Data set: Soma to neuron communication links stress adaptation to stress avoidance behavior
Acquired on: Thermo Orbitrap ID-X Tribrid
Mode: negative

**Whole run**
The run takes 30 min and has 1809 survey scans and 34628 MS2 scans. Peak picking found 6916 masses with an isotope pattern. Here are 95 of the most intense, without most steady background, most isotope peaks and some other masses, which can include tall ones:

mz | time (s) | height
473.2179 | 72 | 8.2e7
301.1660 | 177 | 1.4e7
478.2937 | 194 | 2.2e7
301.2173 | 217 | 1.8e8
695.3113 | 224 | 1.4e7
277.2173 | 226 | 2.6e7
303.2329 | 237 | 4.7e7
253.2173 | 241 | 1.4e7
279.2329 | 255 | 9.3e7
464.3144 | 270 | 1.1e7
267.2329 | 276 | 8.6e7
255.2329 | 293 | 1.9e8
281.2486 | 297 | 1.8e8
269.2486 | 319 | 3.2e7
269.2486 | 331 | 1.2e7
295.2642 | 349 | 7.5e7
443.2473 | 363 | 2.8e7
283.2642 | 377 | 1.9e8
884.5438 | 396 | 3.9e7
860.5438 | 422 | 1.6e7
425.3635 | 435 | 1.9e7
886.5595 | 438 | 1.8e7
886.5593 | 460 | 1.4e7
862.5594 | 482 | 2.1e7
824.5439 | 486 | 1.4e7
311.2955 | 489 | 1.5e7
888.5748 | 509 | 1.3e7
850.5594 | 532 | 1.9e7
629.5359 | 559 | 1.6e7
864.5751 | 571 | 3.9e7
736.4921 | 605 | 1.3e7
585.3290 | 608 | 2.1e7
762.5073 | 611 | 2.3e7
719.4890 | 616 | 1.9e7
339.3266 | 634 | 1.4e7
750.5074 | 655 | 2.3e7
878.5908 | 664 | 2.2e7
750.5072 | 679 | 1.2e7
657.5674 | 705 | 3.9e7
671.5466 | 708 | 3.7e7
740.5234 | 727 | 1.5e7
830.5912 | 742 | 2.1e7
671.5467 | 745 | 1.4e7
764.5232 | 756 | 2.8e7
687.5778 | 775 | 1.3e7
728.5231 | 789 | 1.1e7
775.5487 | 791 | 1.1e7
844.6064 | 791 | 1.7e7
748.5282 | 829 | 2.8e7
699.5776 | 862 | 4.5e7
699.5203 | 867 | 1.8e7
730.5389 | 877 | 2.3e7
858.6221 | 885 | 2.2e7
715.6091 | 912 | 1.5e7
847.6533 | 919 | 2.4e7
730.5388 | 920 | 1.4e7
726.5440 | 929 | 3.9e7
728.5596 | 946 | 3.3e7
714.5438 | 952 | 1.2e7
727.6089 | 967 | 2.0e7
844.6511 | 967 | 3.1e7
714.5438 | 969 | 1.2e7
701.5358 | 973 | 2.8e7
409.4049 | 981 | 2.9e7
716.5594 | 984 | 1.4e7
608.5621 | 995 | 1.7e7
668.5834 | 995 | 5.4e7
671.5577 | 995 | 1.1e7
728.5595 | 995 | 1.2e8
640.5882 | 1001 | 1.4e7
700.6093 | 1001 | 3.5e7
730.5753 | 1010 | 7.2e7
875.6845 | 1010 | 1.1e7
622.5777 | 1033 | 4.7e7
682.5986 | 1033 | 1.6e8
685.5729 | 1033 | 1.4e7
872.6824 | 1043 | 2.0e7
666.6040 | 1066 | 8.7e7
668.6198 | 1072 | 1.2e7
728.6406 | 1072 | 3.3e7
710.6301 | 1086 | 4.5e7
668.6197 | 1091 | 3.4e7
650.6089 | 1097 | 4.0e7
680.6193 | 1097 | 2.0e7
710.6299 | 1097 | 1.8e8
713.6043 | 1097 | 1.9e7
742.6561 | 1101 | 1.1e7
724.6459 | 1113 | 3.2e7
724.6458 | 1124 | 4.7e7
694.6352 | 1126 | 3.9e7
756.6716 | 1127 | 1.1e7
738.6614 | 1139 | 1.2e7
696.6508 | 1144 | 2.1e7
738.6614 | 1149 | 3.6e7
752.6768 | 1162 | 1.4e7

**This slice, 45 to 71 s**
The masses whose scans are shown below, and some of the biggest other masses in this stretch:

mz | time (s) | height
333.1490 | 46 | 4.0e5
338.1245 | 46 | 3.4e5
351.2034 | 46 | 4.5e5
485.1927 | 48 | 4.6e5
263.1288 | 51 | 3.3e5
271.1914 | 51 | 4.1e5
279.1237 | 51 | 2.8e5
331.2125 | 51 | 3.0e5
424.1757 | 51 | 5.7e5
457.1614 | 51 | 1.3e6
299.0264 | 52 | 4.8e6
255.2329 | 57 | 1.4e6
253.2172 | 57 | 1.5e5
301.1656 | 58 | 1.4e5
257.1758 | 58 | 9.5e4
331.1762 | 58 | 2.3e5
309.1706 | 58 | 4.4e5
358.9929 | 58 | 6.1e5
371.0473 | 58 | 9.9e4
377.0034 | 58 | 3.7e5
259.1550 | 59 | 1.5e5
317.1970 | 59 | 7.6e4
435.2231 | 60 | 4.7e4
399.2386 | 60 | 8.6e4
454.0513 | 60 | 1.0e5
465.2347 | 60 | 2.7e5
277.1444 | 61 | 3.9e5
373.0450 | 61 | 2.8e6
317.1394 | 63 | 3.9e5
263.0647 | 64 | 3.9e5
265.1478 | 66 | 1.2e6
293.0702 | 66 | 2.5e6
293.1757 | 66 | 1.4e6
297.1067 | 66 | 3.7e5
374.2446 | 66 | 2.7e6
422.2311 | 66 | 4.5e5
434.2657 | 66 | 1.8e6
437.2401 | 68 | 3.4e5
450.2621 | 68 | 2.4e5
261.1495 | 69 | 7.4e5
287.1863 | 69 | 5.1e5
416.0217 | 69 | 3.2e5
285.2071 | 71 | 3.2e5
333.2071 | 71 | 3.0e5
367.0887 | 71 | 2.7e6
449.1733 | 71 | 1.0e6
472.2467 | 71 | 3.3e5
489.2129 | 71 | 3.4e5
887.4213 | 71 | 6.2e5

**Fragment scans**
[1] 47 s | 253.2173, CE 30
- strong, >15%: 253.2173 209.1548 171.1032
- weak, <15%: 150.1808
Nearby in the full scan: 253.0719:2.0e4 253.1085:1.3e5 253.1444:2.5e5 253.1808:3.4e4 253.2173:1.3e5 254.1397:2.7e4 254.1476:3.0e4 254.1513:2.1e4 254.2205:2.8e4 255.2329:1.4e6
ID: Ion C16H29O2-, likely [M-H]- of C16H30O2; structure open. Confidence 0.75. The spectrum may be mixed.
Peaks:
  253.2173: C16H29O2- precursor
  209.1548: C13H21O2- loss of C3H8

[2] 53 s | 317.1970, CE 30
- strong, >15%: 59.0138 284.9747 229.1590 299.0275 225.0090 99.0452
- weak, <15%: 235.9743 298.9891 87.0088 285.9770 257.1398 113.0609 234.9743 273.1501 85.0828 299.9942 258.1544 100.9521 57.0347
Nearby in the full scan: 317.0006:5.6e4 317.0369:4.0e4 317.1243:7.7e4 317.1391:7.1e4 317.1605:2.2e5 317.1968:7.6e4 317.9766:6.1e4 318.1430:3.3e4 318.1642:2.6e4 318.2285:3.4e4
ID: Best ion formula, uncertain: C16H29O6-. The spectrum may be mixed.

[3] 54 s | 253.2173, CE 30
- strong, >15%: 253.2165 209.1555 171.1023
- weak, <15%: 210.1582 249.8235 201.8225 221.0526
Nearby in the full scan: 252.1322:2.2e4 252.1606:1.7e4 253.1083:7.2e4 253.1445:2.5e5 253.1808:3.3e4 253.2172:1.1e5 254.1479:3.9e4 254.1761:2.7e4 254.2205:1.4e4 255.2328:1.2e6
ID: Ion C16H29O2-, likely [M-H]- of C16H30O2; structure open. Confidence 0.85. The spectrum may be mixed.
Peaks:
  253.2165: C16H29O2- precursor
  209.1555: C13H21O2- loss of C3H8

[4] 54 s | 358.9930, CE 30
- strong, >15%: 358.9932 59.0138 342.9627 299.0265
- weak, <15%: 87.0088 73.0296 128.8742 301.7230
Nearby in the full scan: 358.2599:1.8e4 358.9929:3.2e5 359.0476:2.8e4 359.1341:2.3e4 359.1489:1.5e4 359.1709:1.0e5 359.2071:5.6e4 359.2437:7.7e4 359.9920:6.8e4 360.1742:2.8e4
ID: Formula candidates: C13H12ClN2O4S2- 0.23. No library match. The spectrum may be mixed.

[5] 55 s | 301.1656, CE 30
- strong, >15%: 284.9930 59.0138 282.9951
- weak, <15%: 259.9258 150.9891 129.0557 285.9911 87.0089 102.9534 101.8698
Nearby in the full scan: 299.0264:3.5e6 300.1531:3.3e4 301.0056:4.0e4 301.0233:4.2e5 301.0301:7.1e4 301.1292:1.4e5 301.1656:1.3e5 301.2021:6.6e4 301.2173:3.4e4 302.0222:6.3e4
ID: Best ion formula, uncertain: C15H25O6-. The spectrum may be mixed.

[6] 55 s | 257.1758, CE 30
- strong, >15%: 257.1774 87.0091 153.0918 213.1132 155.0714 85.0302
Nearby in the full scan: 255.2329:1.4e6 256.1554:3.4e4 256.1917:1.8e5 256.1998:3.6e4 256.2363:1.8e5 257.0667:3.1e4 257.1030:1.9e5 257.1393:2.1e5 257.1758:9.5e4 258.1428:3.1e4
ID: Composition C14H25O4-; not identified further. Confidence 0.95.
Peaks:
  257.1774: C14H25O4- precursor
  213.1132: C11H17O4- loss of C3H8
  155.0714: C8H11O3- loss of C6H14O
  153.0918: C9H13O2- loss of C5H12O2
  87.0091: C3H3O3- loss of C11H22O
  85.0302: C4H5O2- loss of C10H20O2

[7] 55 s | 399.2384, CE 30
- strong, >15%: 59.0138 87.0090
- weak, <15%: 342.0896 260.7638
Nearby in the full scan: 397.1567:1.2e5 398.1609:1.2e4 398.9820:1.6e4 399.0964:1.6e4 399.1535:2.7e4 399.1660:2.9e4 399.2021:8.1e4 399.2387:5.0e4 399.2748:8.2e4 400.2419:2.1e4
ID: Composition C21H35O7-; not identified further. Confidence 0.96.
Peaks:
  87.0090: C3H3O3-
  59.0138: C2H3O2-

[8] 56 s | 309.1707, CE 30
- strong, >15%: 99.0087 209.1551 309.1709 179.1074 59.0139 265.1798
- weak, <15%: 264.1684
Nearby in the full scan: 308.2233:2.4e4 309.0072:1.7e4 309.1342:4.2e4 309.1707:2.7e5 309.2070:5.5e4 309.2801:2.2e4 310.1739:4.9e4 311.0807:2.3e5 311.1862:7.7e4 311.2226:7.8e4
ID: Best ion formula, uncertain: C17H25O5-. Confidence 0.54.
Peaks:
  309.1709: C17H25O5- precursor
  209.1551: C13H21O2- loss of C4H4O3
  179.1074: C11H15O2- loss of C6H10O3
  99.0087: C4H3O3-
  59.0139: C2H3O2-

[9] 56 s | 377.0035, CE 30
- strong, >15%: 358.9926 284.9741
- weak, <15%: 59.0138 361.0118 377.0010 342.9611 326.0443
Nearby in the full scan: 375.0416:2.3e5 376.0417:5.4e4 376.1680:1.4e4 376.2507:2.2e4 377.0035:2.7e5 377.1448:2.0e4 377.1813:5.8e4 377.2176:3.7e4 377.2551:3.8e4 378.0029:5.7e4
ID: Precursor loses H2O to 358.9926. Formula: undetermined. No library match.

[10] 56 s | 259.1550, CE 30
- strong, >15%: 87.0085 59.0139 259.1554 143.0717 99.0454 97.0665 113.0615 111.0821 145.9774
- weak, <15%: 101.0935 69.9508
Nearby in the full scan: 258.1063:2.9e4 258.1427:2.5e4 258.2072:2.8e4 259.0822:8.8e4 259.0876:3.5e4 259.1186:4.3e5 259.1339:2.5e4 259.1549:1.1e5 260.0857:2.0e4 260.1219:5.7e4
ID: Composition C13H23O5-; not identified further. Confidence 1.00.
Peaks:
  259.1554: C13H23O5- precursor
  143.0717: C7H11O3- loss of C6H12O2
  113.0615: C6H9O2- loss of C7H14O3
  111.0821: C7H11O- loss of C6H12O4
  99.0454: C5H7O2- loss of C8H16O3
  97.0665: C6H9O- loss of C7H14O4
  87.0085: C3H3O3- loss of C10H20O2
  59.0139: C2H3O2-

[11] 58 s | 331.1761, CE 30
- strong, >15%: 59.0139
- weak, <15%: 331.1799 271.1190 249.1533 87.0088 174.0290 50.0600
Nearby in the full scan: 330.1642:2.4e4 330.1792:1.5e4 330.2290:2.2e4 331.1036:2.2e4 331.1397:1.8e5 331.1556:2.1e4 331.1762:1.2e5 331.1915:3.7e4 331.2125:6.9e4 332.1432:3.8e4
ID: Composition C16H27O7-; not identified further. Confidence 0.98.
Peaks:
  331.1799: C16H27O7- precursor
  271.1190: C13H19O6- loss of C3H8O
  87.0088: C3H3O3-
  59.0139: C2H3O2-

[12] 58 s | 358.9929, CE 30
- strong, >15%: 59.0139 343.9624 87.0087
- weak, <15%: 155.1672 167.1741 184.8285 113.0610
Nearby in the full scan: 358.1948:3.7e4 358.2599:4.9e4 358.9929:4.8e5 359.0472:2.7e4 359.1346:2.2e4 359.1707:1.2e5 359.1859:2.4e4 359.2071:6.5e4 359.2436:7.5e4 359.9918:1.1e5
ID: Formula candidates: C9H13O11P2- 0.09. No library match.

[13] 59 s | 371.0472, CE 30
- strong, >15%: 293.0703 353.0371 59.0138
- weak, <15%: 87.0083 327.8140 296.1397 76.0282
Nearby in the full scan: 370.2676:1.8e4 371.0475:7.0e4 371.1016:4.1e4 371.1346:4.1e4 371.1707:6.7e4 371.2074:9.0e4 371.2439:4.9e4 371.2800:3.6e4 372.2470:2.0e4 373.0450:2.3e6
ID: Precursor loses H2O to 353.0371. Formula candidates: C15H16ClN2O5S- 0.61. Top candidate: [M-H]- of C15H17ClN2O5S. Under C15H16ClN2O5S-: peaks explained: 353.0371 C15H14ClN2O4S-, 293.0703 C14H14ClN2O3-, 87.0083 C3H3O3-, 59.0138 C2H3O2-. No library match. The spectrum may be mixed.

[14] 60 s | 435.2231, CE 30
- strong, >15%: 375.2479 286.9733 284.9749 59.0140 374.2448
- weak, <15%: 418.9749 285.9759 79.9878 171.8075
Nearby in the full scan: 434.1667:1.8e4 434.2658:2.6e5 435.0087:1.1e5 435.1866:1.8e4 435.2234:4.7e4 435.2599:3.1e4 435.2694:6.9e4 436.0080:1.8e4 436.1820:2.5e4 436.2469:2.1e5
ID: Best ion formula, uncertain: C20H35O10-. Another ion of the same compound would help confirm this. Some main peaks are unassigned, so the spectrum may be mixed. The spectrum may be mixed.

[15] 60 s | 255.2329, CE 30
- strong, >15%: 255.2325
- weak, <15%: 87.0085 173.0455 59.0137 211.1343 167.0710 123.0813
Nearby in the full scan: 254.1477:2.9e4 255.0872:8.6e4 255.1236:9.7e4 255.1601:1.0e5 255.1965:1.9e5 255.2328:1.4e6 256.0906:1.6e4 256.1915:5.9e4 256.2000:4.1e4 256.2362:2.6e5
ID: Ion C16H31O2-, likely [M-H]- of C16H32O2; structure open.

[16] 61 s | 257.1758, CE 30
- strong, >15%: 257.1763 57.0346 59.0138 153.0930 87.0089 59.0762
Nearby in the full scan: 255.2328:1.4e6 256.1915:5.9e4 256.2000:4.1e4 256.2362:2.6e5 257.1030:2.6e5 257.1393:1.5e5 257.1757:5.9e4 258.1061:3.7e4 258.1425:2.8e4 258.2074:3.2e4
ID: Composition C14H25O4-; not identified further. Confidence 0.99.
Peaks:
  257.1763: C14H25O4- precursor
  153.0930: C9H13O2- loss of C5H12O2
  87.0089: C3H3O3- loss of C11H22O
  59.0138: C2H3O2- loss of C12H22O2
  57.0346: C3H5O-

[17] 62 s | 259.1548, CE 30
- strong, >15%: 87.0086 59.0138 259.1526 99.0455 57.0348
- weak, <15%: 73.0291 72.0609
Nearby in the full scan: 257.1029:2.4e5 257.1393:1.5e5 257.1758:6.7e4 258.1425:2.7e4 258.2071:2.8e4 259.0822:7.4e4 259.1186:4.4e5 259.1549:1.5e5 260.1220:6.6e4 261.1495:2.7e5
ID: Composition C13H23O5-; not identified further. Confidence 1.00.
Peaks:
  259.1526: C13H23O5- precursor
  99.0455: C5H7O2- loss of C8H16O3
  87.0086: C3H3O3- loss of C10H20O2
  73.0291: C3H5O2- loss of C10H18O3
  59.0138: C2H3O2-
  57.0348: C3H5O-

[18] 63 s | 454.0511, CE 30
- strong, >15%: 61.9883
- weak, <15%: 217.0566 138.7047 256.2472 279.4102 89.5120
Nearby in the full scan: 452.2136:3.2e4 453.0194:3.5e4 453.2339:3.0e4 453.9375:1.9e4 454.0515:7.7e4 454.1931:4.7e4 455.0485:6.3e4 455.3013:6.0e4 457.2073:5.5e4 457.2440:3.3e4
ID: Best ion formula, uncertain: C19H24Cl4NO3-. Confidence 0.63.
Peaks:
  217.0566: C11H15Cl2-

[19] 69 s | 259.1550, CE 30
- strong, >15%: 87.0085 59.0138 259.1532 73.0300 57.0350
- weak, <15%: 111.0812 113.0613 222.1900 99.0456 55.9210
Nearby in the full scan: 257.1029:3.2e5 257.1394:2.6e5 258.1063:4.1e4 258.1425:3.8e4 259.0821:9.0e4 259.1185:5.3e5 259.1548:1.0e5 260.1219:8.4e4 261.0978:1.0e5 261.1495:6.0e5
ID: Composition C13H23O5-; not identified further. Confidence 1.00.
Peaks:
  259.1532: C13H23O5- precursor
  113.0613: C6H9O2- loss of C7H14O3
  111.0812: C7H11O- loss of C6H12O4
  99.0456: C5H7O2- loss of C8H16O3
  87.0085: C3H3O3- loss of C10H20O2
  73.0300: C3H5O2- loss of C10H18O3
  59.0138: C2H3O2-
  57.0350: C3H5O-

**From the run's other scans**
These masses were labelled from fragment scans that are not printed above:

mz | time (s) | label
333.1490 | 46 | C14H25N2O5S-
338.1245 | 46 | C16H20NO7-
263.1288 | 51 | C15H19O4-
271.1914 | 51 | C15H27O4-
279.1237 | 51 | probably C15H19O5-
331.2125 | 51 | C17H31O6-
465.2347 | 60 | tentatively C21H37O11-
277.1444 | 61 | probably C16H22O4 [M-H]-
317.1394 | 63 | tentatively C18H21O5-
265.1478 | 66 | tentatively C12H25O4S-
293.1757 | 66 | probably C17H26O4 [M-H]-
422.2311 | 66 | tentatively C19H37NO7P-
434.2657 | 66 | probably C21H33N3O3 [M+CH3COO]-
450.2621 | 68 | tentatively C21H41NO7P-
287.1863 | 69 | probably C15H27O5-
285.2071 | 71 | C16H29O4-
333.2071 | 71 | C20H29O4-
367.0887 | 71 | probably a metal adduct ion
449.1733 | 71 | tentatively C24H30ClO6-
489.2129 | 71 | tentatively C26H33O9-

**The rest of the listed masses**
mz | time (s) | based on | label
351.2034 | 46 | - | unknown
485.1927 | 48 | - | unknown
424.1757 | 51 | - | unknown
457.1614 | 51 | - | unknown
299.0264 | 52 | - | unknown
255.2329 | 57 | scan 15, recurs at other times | probably C16H32O2 [M-H]- (perhaps background, or a peak's tail)
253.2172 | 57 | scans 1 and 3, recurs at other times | probably C16H30O2 [M-H]- (the spectrum may be mixed) (perhaps background, or a peak's tail)
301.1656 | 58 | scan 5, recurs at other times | tentatively C15H25O6- (the spectrum may be mixed) (perhaps background, or a peak's tail)
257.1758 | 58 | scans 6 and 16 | C14H25O4-
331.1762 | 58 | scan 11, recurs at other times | C16H27O7- (perhaps background, or a peak's tail)
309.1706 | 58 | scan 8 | tentatively C17H25O5-
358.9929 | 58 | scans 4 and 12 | unknown
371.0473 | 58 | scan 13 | unknown
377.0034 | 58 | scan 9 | unknown
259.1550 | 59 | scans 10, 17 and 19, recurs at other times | C13H23O5- (perhaps background, or a peak's tail)
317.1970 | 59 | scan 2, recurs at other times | tentatively C16H29O6- (the spectrum may be mixed) (perhaps background, or a peak's tail)
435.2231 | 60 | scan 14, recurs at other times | tentatively C20H35O10- (the spectrum may be mixed) (perhaps background, or a peak's tail)
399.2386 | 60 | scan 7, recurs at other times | C21H35O7- (perhaps background, or a peak's tail)
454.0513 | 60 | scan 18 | tentatively C19H24Cl4NO3-
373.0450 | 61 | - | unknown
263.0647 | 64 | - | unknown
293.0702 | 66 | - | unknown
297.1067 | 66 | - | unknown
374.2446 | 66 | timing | probably [M-H]- of the molecule that gives 434.2657 (C21H33N3O3)
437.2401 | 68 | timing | probably [M+NO3]- of the molecule that gives 434.2657 (C21H33N3O3)
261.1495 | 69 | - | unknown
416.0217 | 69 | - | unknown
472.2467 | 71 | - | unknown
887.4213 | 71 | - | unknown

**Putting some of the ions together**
- At 66 s, 3 masses probably come from one molecule, C21H33N3O3: 434.2657 [M+CH3COO]-, 374.2446 [M-H]- and 437.2401 [M+NO3]-.